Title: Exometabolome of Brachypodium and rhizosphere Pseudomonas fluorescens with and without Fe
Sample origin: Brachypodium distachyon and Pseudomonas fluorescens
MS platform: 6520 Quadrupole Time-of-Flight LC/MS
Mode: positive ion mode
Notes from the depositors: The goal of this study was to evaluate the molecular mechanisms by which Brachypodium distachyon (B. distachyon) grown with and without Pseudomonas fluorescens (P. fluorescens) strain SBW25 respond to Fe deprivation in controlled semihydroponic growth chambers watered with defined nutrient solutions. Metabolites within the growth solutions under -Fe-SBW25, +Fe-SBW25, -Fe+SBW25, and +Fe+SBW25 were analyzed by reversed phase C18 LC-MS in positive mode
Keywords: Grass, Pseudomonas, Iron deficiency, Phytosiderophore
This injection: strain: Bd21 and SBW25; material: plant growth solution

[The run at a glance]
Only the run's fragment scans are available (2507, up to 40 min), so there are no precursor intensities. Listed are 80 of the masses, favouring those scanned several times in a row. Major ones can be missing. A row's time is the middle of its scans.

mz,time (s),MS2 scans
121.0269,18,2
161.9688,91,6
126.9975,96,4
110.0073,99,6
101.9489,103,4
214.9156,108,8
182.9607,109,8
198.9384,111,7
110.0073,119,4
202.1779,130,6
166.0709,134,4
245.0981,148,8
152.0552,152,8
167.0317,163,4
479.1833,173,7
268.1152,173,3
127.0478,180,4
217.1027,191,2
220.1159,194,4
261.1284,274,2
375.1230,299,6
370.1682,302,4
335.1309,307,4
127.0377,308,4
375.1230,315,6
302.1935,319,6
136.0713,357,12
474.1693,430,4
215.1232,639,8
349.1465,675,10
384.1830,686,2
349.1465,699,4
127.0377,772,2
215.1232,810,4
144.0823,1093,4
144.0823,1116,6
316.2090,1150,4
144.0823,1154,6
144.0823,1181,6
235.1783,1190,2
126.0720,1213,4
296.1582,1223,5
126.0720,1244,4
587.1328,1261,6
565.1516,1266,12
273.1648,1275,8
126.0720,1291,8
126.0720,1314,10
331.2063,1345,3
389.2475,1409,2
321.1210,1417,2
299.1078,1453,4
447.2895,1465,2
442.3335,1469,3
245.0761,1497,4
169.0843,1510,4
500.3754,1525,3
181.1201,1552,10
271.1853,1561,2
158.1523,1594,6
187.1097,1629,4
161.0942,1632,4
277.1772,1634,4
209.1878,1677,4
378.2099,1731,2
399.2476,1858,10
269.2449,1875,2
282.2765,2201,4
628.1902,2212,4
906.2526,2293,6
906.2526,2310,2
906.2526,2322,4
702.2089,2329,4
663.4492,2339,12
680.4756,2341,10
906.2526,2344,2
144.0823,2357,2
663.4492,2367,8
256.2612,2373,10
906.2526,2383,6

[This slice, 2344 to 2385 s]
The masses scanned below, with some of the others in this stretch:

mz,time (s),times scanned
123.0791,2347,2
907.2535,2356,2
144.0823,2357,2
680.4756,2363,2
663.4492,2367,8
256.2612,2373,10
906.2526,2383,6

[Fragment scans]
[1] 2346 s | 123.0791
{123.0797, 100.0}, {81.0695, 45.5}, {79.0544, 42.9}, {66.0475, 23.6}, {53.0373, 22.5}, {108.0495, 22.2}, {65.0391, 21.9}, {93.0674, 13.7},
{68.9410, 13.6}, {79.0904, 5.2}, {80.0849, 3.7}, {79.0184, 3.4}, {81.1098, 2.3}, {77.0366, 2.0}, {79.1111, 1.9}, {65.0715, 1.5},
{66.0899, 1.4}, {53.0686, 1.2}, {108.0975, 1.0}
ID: Ion formula probably C8H11O+. This scan alone may not settle the call.
Peaks:
- 123.0797 = C8H11O+ (precursor)
- 81.0695 = C6H9+
- 79.0544 = C6H7+
- 53.0373 = C4H5+

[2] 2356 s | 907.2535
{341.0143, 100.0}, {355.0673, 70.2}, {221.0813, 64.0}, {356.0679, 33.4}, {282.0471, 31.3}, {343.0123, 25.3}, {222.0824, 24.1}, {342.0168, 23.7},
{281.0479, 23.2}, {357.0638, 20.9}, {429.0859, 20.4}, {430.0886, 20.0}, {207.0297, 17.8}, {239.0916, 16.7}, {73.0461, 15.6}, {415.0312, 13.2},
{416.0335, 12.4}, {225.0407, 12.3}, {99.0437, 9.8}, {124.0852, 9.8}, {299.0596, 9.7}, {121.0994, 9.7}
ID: Low-mass fragments fit 124.0852 C6H10N3+, 121.0994 C9H13+, 99.0437 C5H7O2+. No formula scored well. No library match.

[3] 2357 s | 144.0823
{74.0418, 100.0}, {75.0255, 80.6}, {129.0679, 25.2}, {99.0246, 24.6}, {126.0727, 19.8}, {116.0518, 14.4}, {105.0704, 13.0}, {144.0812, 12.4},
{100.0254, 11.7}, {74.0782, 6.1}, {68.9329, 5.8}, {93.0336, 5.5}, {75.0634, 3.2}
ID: Precursor loses H2O to 126.0727, C2H4 to 116.0518, C2H7N to 99.0246. No formula scored well. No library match.

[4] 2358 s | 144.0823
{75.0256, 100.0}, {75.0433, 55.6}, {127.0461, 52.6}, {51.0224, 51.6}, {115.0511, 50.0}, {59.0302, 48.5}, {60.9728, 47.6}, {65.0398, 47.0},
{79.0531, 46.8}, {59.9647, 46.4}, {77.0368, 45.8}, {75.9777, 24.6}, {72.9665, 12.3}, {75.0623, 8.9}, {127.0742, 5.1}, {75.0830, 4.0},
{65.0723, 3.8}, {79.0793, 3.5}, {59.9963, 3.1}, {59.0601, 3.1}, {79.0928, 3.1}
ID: No formula scored well. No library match.

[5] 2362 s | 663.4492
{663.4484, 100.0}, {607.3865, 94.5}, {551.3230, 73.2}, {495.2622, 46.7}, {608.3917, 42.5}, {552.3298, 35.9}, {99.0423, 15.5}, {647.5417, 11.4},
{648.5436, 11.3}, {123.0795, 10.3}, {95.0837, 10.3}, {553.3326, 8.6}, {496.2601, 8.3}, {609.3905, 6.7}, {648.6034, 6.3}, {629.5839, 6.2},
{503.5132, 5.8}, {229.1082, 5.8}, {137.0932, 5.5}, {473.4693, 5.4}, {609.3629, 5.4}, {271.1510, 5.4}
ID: Likely Tris(2,4-di-tert-butylphenyl)phosphate, CC(C)(C)c1ccc(OP(=O)(Oc2ccc(C(C)(C)C)cc2C(C)(C)C)Oc2ccc(C(C)(C)C)cc2C(C)(C)C)c(C(C)(C)C)c1 (C42H63O4P, [M+H]+). Likely class: Organic phosphoric acids and derivatives.
Peaks:
- 663.4484 = C42H64O4P+ (precursor)
- 607.3865 = C38H56O4P+
- 552.3298 = C34H49O4P+•
- 551.3230 = C34H48O4P+
- 495.2622 = C30H40O4P+
- 123.0795 = C8H11O+
- 95.0837 = C7H11+
Structure candidates for C42H63O4P [M+H]+, most likely first:
- Tris(2,4-di-tert-butylphenyl)phosphate, CC(C)(C)c1ccc(OP(=O)(Oc2ccc(C(C)(C)C)cc2C(C)(C)C)Oc2ccc(C(C)(C)C)cc2C(C)(C)C)c(C(C)(C)C)c1 0.83
- other 0.17

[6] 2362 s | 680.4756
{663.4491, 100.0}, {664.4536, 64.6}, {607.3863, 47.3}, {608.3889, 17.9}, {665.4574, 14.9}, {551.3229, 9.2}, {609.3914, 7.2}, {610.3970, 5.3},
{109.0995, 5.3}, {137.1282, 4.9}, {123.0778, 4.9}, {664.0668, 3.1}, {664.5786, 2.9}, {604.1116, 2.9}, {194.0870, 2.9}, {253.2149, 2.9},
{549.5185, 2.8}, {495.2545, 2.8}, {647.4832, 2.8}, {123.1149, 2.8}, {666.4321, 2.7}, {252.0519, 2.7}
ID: Elutes with scan 5, and the two masses fit one molecule, C42H63O4P, as [M+H]+ there and [M+NH4]+ here. Tentatively Tris(2,4-di-tert-butylphenyl)phosphate, CC(C)(C)c1ccc(OP(=O)(Oc2ccc(C(C)(C)C)cc2C(C)(C)C)Oc2ccc(C(C)(C)C)cc2C(C)(C)C)c(C(C)(C)C)c1 (C42H63O4P, [M+NH4]+).
Peaks:
- 664.4536 = C42H65O4P+•
- 663.4491 = C42H64O4P+
- 610.3970 = C37H57NO4P+
- 607.3863 = C38H56O4P+
- 551.3229 = C34H48O4P+
- 109.0995 = C8H13+
Structure candidates for C42H63O4P [M+NH4]+, most likely first:
- Tris(2,4-di-tert-butylphenyl)phosphate, CC(C)(C)c1ccc(OP(=O)(Oc2ccc(C(C)(C)C)cc2C(C)(C)C)Oc2ccc(C(C)(C)C)cc2C(C)(C)C)c(C(C)(C)C)c1 0.64
- other 0.36

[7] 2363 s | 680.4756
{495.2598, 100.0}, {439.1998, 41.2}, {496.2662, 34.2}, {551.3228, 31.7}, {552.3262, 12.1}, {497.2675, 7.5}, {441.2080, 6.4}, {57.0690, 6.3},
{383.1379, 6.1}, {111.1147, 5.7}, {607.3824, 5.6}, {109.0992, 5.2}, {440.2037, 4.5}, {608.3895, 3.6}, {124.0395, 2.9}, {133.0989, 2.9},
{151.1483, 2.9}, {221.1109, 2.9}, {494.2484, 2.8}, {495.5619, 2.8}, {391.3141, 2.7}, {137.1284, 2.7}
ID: Comes out with scan 5, and together they fit one molecule, C42H63O4P, as [M+H]+ there and [M+NH4]+ here. [M+NH4]+ of C42H63O4P; a weak lead is Tris(2,4-di-tert-butylphenyl)phosphate, CC(C)(C)c1ccc(OP(=O)(Oc2ccc(C(C)(C)C)cc2C(C)(C)C)Oc2ccc(C(C)(C)C)cc2C(C)(C)C)c(C(C)(C)C)c1 or something close to it.
Peaks:
- 607.3824 = C38H56O4P+
- 551.3228 = C34H48O4P+
- 495.2598 = C30H40O4P+
- 439.1998 = C26H32O4P+
- 383.1379 = C22H24O4P+
- 109.0992 = C8H13+
- 57.0690 = C4H9+
Structure candidates for C42H63O4P [M+NH4]+, most likely first:
- Tris(2,4-di-tert-butylphenyl)phosphate, CC(C)(C)c1ccc(OP(=O)(Oc2ccc(C(C)(C)C)cc2C(C)(C)C)Oc2ccc(C(C)(C)C)cc2C(C)(C)C)c(C(C)(C)C)c1 0.13
- tris(3,5-ditert-butylphenyl) phosphate, CC(C)(C)c1cc(OP(=O)(Oc2cc(C(C)(C)C)cc(C(C)(C)C)c2)Oc2cc(C(C)(C)C)cc(C(C)(C)C)c2)cc(C(C)(C)C)c1 0.03
- other 0.84

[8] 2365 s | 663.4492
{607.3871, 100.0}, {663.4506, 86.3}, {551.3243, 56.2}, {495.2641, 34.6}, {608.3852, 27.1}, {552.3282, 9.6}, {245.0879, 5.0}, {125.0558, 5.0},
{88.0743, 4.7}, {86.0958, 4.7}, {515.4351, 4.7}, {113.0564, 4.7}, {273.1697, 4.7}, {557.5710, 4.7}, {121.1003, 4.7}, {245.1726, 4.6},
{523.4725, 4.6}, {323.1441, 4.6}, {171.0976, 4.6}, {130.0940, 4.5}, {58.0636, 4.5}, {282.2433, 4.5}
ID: Likely Tris(2,4-di-tert-butylphenyl)phosphate, CC(C)(C)c1ccc(OP(=O)(Oc2ccc(C(C)(C)C)cc2C(C)(C)C)Oc2ccc(C(C)(C)C)cc2C(C)(C)C)c(C(C)(C)C)c1 (C42H63O4P, [M+H]+). Likely class: Organic phosphoric acids and derivatives.
Peaks:
- 663.4506 = C42H64O4P+ (precursor)
- 607.3871 = C38H56O4P+
- 551.3243 = C34H48O4P+
- 495.2641 = C30H40O4P+
- 121.1003 = C9H13+
Structure candidates for C42H63O4P [M+H]+, most likely first:
- Tris(2,4-di-tert-butylphenyl)phosphate, CC(C)(C)c1ccc(OP(=O)(Oc2ccc(C(C)(C)C)cc2C(C)(C)C)Oc2ccc(C(C)(C)C)cc2C(C)(C)C)c(C(C)(C)C)c1 0.81
- other 0.19

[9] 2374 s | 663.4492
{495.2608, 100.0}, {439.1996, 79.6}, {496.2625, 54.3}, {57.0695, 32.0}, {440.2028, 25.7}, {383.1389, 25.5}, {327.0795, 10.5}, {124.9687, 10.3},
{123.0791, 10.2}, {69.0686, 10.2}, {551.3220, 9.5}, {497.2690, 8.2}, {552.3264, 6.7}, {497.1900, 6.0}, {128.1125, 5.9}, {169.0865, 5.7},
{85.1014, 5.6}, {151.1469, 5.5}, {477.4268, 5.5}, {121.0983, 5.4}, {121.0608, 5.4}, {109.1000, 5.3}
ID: Likely formula C42H63O4P ([M+H]+, ion C42H64O4P+).
Peaks:
- 551.3220 = C34H48O4P+
- 495.2608 = C30H40O4P+
- 439.1996 = C26H32O4P+
- 383.1389 = C22H24O4P+
- 151.1469 = C11H19+
- 123.0791 = C8H11O+
- 109.1000 = C8H13+
- 85.1014 = C6H13+
- 69.0686 = C5H9+
- 57.0695 = C4H9+

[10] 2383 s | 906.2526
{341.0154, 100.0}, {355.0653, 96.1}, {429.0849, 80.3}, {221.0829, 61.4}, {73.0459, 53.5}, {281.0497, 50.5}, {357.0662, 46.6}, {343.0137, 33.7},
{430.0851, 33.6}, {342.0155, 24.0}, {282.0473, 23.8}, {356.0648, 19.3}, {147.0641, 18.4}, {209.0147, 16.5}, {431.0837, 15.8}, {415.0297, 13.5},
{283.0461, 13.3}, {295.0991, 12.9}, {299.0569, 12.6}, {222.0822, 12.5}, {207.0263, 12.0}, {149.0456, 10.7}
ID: Likely siloxane background ion. This scan alone may not settle the call.

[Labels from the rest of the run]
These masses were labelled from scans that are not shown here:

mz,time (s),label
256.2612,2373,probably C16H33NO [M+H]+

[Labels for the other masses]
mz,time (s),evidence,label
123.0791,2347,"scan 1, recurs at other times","tentatively C8H11O+ (perhaps background, or a peak's tail)"
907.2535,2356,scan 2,no label
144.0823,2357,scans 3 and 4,no label
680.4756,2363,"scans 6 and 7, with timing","probably [M+NH4]+ of the molecule that gives 663.4492 (likely Tris(2,4-di-tert-butylphenyl)phosphate), usually a lab contaminant"
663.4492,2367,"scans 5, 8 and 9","likely Tris(2,4-di-tert-butylphenyl)phosphate, C42H63O4P [M+H]+, usually a lab contaminant"
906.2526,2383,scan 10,probably a siloxane background ion

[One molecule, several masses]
- At 2367 s, 2 masses probably come from one molecule, likely Tris(2,4-di-tert-butylphenyl)phosphate (C42H63O4P), usually a lab contaminant: 663.4492 [M+H]+ and 680.4756 [M+NH4]+.